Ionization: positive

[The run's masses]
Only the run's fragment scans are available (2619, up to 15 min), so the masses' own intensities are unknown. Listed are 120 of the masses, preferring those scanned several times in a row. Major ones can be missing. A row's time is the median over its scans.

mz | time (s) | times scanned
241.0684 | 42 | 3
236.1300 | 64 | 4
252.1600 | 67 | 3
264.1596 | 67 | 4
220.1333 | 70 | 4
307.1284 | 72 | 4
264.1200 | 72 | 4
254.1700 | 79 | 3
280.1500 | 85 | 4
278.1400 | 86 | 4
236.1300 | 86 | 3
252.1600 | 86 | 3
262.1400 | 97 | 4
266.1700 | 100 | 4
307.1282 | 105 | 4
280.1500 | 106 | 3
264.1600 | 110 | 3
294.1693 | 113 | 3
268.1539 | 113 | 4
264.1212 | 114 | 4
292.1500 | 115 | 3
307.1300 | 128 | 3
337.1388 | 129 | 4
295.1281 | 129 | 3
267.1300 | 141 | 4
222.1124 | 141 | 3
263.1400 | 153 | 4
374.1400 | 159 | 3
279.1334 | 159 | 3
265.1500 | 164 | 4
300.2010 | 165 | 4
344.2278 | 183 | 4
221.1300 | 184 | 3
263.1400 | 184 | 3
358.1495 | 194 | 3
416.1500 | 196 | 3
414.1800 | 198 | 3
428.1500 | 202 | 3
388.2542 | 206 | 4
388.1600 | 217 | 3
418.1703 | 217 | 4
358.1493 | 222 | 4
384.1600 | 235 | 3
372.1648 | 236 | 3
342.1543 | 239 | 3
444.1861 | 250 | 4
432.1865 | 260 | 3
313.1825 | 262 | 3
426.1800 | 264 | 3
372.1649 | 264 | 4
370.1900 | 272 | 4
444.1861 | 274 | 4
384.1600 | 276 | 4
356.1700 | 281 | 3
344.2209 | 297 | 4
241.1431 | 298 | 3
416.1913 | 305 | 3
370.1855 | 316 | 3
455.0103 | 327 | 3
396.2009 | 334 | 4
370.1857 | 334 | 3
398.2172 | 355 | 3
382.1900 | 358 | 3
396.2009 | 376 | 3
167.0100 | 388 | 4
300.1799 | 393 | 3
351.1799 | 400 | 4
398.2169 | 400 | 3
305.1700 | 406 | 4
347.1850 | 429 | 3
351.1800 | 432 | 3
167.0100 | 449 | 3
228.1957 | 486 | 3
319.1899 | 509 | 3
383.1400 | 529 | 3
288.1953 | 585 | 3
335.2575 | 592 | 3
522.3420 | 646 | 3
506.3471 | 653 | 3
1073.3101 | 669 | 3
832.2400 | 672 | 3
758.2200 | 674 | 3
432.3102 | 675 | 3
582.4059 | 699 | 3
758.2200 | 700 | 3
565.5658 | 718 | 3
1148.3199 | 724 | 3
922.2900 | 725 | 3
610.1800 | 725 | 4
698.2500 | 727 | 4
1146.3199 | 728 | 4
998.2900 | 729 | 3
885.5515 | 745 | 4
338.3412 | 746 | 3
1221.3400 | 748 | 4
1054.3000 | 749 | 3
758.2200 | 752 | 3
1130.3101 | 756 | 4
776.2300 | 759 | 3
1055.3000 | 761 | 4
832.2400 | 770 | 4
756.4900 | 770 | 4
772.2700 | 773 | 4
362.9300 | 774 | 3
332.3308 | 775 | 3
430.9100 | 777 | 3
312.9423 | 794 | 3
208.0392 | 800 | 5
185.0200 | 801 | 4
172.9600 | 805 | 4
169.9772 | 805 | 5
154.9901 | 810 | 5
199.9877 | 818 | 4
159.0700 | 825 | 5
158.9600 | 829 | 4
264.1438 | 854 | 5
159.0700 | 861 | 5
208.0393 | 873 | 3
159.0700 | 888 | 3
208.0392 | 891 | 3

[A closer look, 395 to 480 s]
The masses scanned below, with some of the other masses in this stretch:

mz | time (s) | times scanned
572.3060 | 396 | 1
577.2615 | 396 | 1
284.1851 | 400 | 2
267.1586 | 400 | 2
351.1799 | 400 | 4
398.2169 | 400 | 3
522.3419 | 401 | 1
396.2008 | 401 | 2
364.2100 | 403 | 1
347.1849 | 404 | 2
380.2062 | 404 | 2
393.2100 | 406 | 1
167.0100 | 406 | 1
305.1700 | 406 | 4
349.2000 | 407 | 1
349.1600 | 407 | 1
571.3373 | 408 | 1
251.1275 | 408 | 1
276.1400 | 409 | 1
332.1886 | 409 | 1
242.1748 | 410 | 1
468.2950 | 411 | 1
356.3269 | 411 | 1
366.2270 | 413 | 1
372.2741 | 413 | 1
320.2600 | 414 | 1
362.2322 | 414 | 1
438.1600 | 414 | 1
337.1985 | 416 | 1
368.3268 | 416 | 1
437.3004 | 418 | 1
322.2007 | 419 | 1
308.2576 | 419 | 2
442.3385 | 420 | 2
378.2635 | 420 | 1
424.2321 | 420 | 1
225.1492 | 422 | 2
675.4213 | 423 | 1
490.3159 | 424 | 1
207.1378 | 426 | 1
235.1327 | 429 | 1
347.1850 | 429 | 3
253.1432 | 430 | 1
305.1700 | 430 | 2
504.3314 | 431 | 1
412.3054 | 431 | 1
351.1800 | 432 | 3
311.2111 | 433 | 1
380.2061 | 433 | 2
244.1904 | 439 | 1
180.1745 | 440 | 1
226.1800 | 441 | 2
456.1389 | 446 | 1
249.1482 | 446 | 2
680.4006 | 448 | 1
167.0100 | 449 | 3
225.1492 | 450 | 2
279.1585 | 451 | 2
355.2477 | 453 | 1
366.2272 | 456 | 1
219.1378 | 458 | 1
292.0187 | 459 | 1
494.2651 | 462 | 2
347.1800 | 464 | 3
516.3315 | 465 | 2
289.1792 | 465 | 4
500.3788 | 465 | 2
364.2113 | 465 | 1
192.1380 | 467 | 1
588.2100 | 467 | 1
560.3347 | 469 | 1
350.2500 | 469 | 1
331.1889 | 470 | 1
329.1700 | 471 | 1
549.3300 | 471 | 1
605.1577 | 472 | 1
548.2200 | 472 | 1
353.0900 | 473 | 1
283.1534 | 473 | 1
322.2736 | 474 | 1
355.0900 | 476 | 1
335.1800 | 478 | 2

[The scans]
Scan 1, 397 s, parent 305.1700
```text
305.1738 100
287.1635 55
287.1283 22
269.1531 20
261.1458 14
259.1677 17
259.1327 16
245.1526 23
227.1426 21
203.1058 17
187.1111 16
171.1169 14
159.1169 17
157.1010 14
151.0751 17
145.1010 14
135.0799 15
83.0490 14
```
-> Probably not a sample metabolite as such: calcium adduct ion, CaC13H31NO2S+.

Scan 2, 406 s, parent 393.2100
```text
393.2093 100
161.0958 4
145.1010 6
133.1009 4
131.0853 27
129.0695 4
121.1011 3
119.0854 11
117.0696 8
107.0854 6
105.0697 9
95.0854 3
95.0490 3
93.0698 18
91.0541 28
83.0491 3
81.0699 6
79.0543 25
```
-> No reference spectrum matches. Candidate ion formulas, none certain: C18H33O9+, score 0.37. Small ions: 145.1010 C11H13+, 133.1009 C10H13+, 131.0853 C10H11+, 129.0695 C10H9+, 121.1011 C9H13+, 119.0854 C9H11+, 117.0696 C9H9+, 107.0854 C8H11+, 105.0697 C8H9+, 95.0854 C7H11+, 95.0490 C6H7O+, 93.0698 C7H9+, 91.0541 C7H7+, 83.0491 C5H7O+, 81.0699 C6H9+, 79.0543 C6H7+.

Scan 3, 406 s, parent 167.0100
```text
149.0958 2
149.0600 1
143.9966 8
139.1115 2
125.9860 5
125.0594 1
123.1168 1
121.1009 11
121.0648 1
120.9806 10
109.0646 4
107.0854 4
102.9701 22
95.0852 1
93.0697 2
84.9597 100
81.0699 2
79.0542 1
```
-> Probably not a sample metabolite as such: calcium adduct ion, CaC3H8N2O2Na+.

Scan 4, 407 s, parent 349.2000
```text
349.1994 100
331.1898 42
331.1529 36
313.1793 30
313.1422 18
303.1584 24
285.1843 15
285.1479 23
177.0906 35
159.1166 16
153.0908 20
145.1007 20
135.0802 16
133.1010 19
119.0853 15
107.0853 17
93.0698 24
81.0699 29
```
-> C20H29O5+; most likely C20H28O5 as [M+H]+. No structure assigned.
Peaks:
- 81.0699 C6H9+
- 93.0698 C7H9+
- 107.0853 C8H11+
- 119.0853 C9H11+
- 133.1010 C10H13+
- 135.0802 C9H11O+
- 145.1007 C11H13+
- 153.0908 C9H13O2+
- 159.1166 C12H15+
- 177.0906 C11H13O2+
- 285.1479 C18H21O3+
- 285.1843 C19H25O2+
- 303.1584 C18H23O4+
- 313.1793 C20H25O3+
- 331.1898 C20H27O4+
- 349.1994 precursor

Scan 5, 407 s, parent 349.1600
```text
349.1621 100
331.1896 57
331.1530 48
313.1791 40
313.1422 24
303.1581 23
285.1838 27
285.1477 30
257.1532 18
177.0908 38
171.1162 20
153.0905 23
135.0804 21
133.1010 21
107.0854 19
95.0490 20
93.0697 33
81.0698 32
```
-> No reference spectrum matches. No confident formula. Small ions: 171.1162 C13H15+, 135.0804 C9H11O+, 133.1010 C10H13+, 107.0854 C8H11+, 95.0490 C6H7O+, 93.0697 C7H9+, 81.0698 C6H9+.

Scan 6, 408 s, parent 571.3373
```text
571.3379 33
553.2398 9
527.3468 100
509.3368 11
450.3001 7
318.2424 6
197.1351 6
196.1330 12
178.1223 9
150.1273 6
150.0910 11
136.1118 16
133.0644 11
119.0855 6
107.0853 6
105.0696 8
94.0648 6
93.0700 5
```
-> C32H47N2O7+; most likely C32H46N2O7 as [M+H]+. No structure assigned.
Peaks:
- 93.0700 C7H9+
- 94.0648 C6H8N+
- 105.0696 C8H9+
- 107.0853 C8H11+
- 119.0855 C9H11+
- 133.0644 C9H9O+
- 136.1118 C9H14N+
- 150.0910 C9H12NO+
- 150.1273 C10H16N+
- 178.1223 C11H16NO+
- 196.1330 C11H18NO2+
- 318.2424 C20H32NO2+
- 450.3001 C29H40NO3+
- 509.3368 C31H45N2O4+
- 527.3468 C31H47N2O5+
- 571.3379 precursor

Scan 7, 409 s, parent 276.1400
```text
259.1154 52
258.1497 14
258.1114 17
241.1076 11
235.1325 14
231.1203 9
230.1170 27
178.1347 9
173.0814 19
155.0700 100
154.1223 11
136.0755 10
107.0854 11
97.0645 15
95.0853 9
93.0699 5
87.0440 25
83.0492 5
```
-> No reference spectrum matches. No confident formula. Small ions: 136.0755 C8H10NO+, 107.0854 C8H11+, 97.0645 C6H9O+, 95.0853 C7H11+, 93.0699 C7H9+, 83.0492 C5H7O+.

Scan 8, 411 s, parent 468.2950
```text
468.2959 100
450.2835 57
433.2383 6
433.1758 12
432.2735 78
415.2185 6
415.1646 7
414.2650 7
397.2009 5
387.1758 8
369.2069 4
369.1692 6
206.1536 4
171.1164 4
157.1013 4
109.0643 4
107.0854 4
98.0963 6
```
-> C25H42NO7+; most likely C25H41NO7 as [M+H]+. No structure assigned.
Peaks:
- 98.0963 C6H12N+
- 107.0854 C8H11+
- 109.0643 C7H9O+
- 157.1013 C12H13+
- 171.1164 C13H15+
- 206.1536 C13H20NO+
- 432.2735 C25H38NO5+
- 450.2835 C25H40NO6+
- 468.2959 precursor

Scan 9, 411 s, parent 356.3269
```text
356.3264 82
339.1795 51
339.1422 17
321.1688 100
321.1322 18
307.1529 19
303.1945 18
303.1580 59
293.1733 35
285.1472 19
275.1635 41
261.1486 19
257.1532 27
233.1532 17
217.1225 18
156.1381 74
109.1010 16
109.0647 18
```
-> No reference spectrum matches. No confident formula. Small ions: 156.1381 C9H18NO+, 109.1010 C8H13+, 109.0647 C7H9O+.

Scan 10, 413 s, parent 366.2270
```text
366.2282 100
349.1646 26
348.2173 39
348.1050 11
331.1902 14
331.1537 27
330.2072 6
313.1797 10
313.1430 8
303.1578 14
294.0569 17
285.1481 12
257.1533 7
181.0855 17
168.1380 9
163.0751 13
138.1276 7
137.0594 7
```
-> Best ion formula, uncertain: C20H32NO5+.
Peaks:
- 137.0594 C8H9O2+
- 138.1276 C9H16N+
- 163.0751 C10H11O2+
- 168.1380 C10H18NO+
- 181.0855 C10H13O3+
- 257.1533 C17H21O2+
- 285.1481 C18H21O3+
- 303.1578 C18H23O4+
- 313.1797 C20H25O3+
- 331.1902 C20H27O4+
- 348.2173 C20H30NO4+
- 366.2282 precursor

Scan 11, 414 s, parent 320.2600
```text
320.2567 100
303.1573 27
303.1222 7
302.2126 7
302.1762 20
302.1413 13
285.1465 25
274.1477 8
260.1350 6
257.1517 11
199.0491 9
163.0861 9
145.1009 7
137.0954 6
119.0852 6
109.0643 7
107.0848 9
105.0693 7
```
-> Best ion formula, uncertain: C20H34NO2+.

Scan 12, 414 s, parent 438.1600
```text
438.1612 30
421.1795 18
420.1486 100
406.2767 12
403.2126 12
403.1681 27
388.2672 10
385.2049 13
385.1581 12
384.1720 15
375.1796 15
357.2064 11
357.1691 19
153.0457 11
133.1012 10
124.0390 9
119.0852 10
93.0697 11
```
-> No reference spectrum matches. No confident formula. Losses from the precursor: H2O to 420.1486. Small ions: 133.1012 C10H13+, 124.0390 C6H6NO2+, 119.0852 C9H11+, 93.0697 C7H9+.

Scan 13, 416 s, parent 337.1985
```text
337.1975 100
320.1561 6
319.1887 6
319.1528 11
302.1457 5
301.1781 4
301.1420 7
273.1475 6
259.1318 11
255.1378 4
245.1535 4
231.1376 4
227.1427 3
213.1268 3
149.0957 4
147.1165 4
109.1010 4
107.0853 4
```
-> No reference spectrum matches. No confident formula. Losses from the precursor: H2O to 319.1887, 2 H2O to 301.1781. Small ions: 149.0957 C10H13O+, 147.1165 C11H15+, 109.1010 C8H13+, 107.0853 C8H11+.

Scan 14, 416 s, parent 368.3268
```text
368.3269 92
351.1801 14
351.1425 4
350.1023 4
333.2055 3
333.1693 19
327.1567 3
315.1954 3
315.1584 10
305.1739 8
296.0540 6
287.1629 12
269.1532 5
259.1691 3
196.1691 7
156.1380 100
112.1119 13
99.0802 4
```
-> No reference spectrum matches. Candidate ion formulas, none certain: C21H42N3O2+, score 0.70. If right, neutral C21H41N3O2, [M+H]+. Under C21H42N3O2+: assigned product ions: 196.1691 C12H22NO+, 156.1380 C9H18NO+, 112.1119 C7H14N+, 99.0802 C6H11O+.

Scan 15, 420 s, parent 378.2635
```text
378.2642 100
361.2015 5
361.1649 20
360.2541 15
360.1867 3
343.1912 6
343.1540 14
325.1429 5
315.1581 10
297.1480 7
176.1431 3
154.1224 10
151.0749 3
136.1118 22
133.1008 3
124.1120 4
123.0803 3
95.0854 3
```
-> C22H36NO4+; most likely C22H35NO4 as [M+H]+. No structure assigned.
Peaks:
- 95.0854 C7H11+
- 123.0803 C8H11O+
- 124.1120 C8H14N+
- 133.1008 C10H13+
- 136.1118 C9H14N+
- 151.0749 C9H11O2+
- 154.1224 C9H16NO+
- 176.1431 C12H18N+
- 360.2541 C22H34NO3+
- 378.2642 precursor

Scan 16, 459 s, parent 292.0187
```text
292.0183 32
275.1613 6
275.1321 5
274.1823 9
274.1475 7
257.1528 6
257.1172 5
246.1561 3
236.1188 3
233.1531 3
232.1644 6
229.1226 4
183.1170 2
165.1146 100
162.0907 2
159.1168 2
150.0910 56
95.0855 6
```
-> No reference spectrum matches. No confident formula.

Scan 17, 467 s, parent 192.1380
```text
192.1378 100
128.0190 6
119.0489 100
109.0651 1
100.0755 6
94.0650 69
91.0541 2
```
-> [M+H]+ of C12H17NO, probably DEET, CCN(CC)C(=O)c1cccc(C)c1.
Possible structures for C12H17NO [M+H]+ (probability):
- DEET, CCN(CC)C(=O)c1cccc(C)c1: 0.87
- none of these: 0.13
Peaks:
- 94.0650 C6H8N+
- 100.0755 C5H10NO+ (*C(=O)N(CC)CC)
- 119.0489 C8H7O+ (*C(=O)c1cccc(C)c1)
- 192.1378 precursor

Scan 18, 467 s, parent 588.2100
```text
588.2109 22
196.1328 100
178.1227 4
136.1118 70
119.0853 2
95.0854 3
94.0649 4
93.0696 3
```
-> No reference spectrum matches. Candidate ion formulas, none certain: C26H38NO12S+, score 0.21. Small ions: 136.1118 C9H14N+.

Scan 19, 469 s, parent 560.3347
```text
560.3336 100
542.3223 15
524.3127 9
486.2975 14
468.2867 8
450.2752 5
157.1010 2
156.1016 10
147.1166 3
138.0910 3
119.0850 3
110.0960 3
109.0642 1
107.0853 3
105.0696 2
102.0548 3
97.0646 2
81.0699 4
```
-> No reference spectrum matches. Candidate ion formulas, none certain: C28H51NO8P+, score 0.83. If right, neutral C28H50NO8P, [M+H]+. Under C28H51NO8P+: fragments: 542.3223 C28H49NO7P+, 524.3127 C28H47NO6P+, 486.2975 C25H45NO6P+, 468.2867 C25H43NO5P+, 450.2752 C25H41NO4P+, 157.1010 C12H13+, 156.1016 C8H14NO2+, 147.1166 C11H15+, 138.0910 C8H12NO+, 119.0850 C9H11+, 110.0960 C7H12N+, 109.0642 C7H9O+, 107.0853 C8H11+, 105.0696 C8H9+, 102.0548 C4H8NO2+, 97.0646 C6H9O+, 81.0699 C6H9+. Losses from the precursor: H2O to 542.3223, 2 H2O to 524.3127.

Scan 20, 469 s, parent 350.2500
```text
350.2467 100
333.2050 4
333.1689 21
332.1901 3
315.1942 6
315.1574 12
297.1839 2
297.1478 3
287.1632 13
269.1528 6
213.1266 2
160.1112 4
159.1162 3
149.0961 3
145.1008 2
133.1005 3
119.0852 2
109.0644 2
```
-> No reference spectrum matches. No confident formula. Small ions: 160.1112 C11H14N+, 159.1162 C12H15+, 149.0961 C10H13O+, 145.1008 C11H13+, 133.1005 C10H13+, 119.0852 C9H11+, 109.0644 C7H9O+.

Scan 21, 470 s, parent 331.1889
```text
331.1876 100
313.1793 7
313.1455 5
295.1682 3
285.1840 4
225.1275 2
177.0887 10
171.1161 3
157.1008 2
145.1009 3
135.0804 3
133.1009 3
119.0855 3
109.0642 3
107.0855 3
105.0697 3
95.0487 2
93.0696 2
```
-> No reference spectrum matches. No confident formula. Losses from the precursor: 2 H2O to 295.1682, CH2O2 to 285.1840. Small ions: 171.1161 C13H15+, 157.1008 C12H13+, 145.1009 C11H13+, 135.0804 C9H11O+, 133.1009 C10H13+, 119.0855 C9H11+, 109.0642 C7H9O+, 107.0855 C8H11+, 105.0697 C8H9+, 95.0487 C6H7O+, 93.0696 C7H9+.

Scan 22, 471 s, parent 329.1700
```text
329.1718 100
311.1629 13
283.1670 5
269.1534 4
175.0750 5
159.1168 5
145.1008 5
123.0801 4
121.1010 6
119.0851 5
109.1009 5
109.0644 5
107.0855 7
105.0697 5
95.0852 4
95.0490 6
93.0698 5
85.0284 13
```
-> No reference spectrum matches. No confident formula. Small ions: 159.1168 C12H15+, 145.1008 C11H13+, 123.0801 C8H11O+, 121.1010 C9H13+, 119.0851 C9H11+, 109.1009 C8H13+, 109.0644 C7H9O+, 107.0855 C8H11+, 105.0697 C8H9+, 95.0852 C7H11+, 95.0490 C6H7O+, 93.0698 C7H9+, 85.0284 C4H5O2+.

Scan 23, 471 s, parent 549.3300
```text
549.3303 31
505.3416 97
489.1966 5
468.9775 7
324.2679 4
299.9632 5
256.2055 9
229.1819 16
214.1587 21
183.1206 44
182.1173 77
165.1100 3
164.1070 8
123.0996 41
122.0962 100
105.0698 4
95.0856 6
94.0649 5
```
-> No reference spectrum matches. No confident formula. Small ions: 164.1070 C10H14NO+, 122.0962 C8H12N+, 95.0856 C7H11+, 94.0649 C6H8N+.

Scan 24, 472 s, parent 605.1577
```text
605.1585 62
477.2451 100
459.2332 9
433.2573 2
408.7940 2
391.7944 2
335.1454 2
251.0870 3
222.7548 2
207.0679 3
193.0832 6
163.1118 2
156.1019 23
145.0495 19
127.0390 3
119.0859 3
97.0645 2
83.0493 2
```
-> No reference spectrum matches. No confident formula. Small ions: 156.1019 C8H14NO2+, 145.0495 C6H9O4+.

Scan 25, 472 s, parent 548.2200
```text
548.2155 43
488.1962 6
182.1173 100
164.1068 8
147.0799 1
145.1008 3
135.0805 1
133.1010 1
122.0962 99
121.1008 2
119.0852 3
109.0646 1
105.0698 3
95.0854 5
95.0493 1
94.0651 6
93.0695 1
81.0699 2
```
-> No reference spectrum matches. Candidate ion formulas, none certain: C20H38NO16+, score 0.34. Small ions: 164.1068 C10H14NO+, 122.0962 C8H12N+, 94.0651 C6H8N+.

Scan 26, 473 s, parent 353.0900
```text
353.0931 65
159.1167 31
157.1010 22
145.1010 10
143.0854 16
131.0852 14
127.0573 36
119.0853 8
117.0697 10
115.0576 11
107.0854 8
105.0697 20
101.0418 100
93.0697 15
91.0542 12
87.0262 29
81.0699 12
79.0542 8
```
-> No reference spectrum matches. Candidate ion formulas, none certain: C13H21O9S+, score 0.89. Under C13H21O9S+: fragments: 159.1167 C12H15+, 157.1010 C12H13+, 145.1010 C11H13+, 143.0854 C11H11+, 131.0852 C10H11+, 127.0573 C7H11S+, 119.0853 C9H11+, 117.0697 C9H9+, 115.0576 C6H11S+, 107.0854 C8H11+, 105.0697 C8H9+, 101.0418 C5H9S+, 93.0697 C7H9+, 91.0542 C7H7+, 87.0262 C4H7S+, 81.0699 C6H9+, 79.0542 C6H7+.

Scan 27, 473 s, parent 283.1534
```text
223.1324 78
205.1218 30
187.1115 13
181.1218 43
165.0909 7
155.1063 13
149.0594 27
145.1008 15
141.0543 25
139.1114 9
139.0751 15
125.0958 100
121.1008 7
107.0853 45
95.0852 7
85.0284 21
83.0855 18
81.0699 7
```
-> C15H23O5+; most likely C15H22O5 as [M+H]+. No structure assigned.
Peaks:
- 81.0699 C6H9+
- 83.0855 C6H11+
- 85.0284 C4H5O2+
- 95.0852 C7H11+
- 107.0853 C8H11+
- 121.1008 C9H13+
- 125.0958 C8H13O+
- 139.0751 C8H11O2+
- 139.1114 C9H15O+
- 141.0543 C7H9O3+
- 145.1008 C11H13+
- 149.0594 C9H9O2+
- 155.1063 C9H15O2+
- 165.0909 C10H13O2+
- 181.1218 C11H17O2+
- 187.1115 C13H15O+
- 205.1218 C13H17O2+
- 223.1324 C13H19O3+

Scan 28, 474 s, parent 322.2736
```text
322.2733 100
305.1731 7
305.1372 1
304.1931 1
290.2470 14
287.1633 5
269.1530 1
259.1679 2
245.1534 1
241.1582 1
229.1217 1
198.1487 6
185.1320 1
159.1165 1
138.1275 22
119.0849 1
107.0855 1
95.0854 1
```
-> C20H36NO2+; most likely C20H35NO2 as [M+H]+. No structure assigned.
Possible structures for C20H35NO2 [M+H]+ (probability):
- CCC(OC)C(C)=CCC(C)C=C1CN2CCCC2C(C)(O)C1: 0.10
- none of these: 0.90
Peaks:
- 107.0855 C8H11+
- 138.1275 C9H16N+
- 159.1165 C12H15+
- 198.1487 C11H20NO2+
- 290.2470 C19H32NO+
- 322.2733 precursor

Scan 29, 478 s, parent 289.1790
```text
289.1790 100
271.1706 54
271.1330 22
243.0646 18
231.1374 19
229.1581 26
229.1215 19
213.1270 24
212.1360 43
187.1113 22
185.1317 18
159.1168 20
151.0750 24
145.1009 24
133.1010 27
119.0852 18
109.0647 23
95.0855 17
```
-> Composition C18H25O3+; not identified further.
Peaks:
- 95.0855 C7H11+
- 109.0647 C7H9O+
- 119.0852 C9H11+
- 133.1010 C10H13+
- 145.1009 C11H13+
- 151.0750 C9H11O2+
- 159.1168 C12H15+
- 185.1317 C14H17+
- 187.1113 C13H15O+
- 213.1270 C15H17O+
- 229.1215 C15H17O2+
- 229.1581 C16H21O+
- 231.1374 C15H19O2+
- 289.1790 precursor

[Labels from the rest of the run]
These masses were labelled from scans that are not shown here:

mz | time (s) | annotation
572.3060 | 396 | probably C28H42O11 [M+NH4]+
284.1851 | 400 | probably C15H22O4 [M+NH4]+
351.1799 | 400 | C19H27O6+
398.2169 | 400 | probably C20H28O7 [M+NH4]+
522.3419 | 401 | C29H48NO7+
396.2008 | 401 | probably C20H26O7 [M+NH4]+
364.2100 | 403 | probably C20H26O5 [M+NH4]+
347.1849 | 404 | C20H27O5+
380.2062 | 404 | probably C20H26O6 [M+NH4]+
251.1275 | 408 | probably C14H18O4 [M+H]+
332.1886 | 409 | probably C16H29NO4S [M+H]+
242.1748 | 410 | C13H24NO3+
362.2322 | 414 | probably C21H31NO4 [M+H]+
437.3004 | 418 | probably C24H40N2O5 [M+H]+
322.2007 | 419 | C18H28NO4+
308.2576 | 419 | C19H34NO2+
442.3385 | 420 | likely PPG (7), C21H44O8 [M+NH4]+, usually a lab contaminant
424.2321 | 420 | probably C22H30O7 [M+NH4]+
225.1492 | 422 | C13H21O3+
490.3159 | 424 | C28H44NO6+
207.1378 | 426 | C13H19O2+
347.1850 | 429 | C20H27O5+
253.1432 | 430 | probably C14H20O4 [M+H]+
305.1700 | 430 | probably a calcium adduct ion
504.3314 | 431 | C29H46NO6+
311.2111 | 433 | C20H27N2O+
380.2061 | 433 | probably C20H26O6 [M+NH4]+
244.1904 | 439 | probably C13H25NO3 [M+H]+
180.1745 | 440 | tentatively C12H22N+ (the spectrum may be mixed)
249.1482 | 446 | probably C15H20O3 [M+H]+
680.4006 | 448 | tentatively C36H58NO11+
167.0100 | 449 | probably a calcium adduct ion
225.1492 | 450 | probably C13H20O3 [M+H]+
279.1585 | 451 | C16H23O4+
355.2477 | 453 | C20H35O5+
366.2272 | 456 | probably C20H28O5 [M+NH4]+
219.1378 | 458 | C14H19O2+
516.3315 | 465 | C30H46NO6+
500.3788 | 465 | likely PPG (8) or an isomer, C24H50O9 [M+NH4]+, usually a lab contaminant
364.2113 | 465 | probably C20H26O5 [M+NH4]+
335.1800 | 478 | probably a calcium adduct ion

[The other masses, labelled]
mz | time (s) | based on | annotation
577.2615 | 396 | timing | probably [M+Na]+ of the molecule that gives 572.3060 (C28H42O11)
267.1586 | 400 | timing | probably [M+H]+ of the molecule that gives 284.1851 (C15H22O4)
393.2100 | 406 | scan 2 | unknown
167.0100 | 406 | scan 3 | probably a calcium adduct ion
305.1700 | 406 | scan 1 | probably a calcium adduct ion
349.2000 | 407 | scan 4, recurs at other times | probably C20H28O5 [M+H]+ (perhaps background, or a peak's tail)
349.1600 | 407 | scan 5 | unknown
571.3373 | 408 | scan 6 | probably C32H46N2O7 [M+H]+
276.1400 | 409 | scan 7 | unknown
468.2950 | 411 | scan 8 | probably C25H41NO7 [M+H]+
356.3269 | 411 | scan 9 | unknown
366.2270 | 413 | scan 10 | tentatively C20H32NO5+
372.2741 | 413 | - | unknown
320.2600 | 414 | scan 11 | tentatively C20H34NO2+
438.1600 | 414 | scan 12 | unknown
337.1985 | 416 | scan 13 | unknown
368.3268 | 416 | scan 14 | unknown
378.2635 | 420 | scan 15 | probably C22H35NO4 [M+H]+
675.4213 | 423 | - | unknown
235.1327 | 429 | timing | probably [M+H-H2O]+ of the molecule that gives 253.1432 (C14H20O4)
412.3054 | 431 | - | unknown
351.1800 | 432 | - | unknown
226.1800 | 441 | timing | probably [M+H-H2O]+ of the molecule that gives 244.1904 (C13H25NO3)
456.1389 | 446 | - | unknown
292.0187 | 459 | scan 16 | unknown
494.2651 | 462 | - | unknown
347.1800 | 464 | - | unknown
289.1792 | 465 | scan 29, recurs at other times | C18H25O3+ (perhaps background, or a peak's tail)
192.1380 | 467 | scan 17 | likely DEET, C12H17NO [M+H]+
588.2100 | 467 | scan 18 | unknown
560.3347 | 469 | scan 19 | unknown
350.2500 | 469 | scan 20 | unknown
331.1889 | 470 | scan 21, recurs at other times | unknown (perhaps background, or a peak's tail)
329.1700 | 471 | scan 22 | unknown
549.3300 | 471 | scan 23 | unknown
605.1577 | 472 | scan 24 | unknown
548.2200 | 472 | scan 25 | unknown
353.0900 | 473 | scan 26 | unknown
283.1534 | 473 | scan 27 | probably C15H22O5 [M+H]+
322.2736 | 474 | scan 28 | probably C20H35NO2 [M+H]+
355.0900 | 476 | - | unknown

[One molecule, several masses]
- At 396 s, 2 masses probably come from one molecule, C28H42O11: 572.3060 [M+NH4]+ and 577.2615 [M+Na]+.
- At 400 s, 2 masses probably come from one molecule, C15H22O4: 284.1851 [M+NH4]+ and 267.1586 [M+H]+.
- At 430 s, 2 masses probably come from one molecule, C14H20O4: 253.1432 [M+H]+ and 235.1327 [M+H-H2O]+.
- At 439 s, 2 masses probably come from one molecule, C13H25NO3: 244.1904 [M+H]+ and 226.1800 [M+H-H2O]+.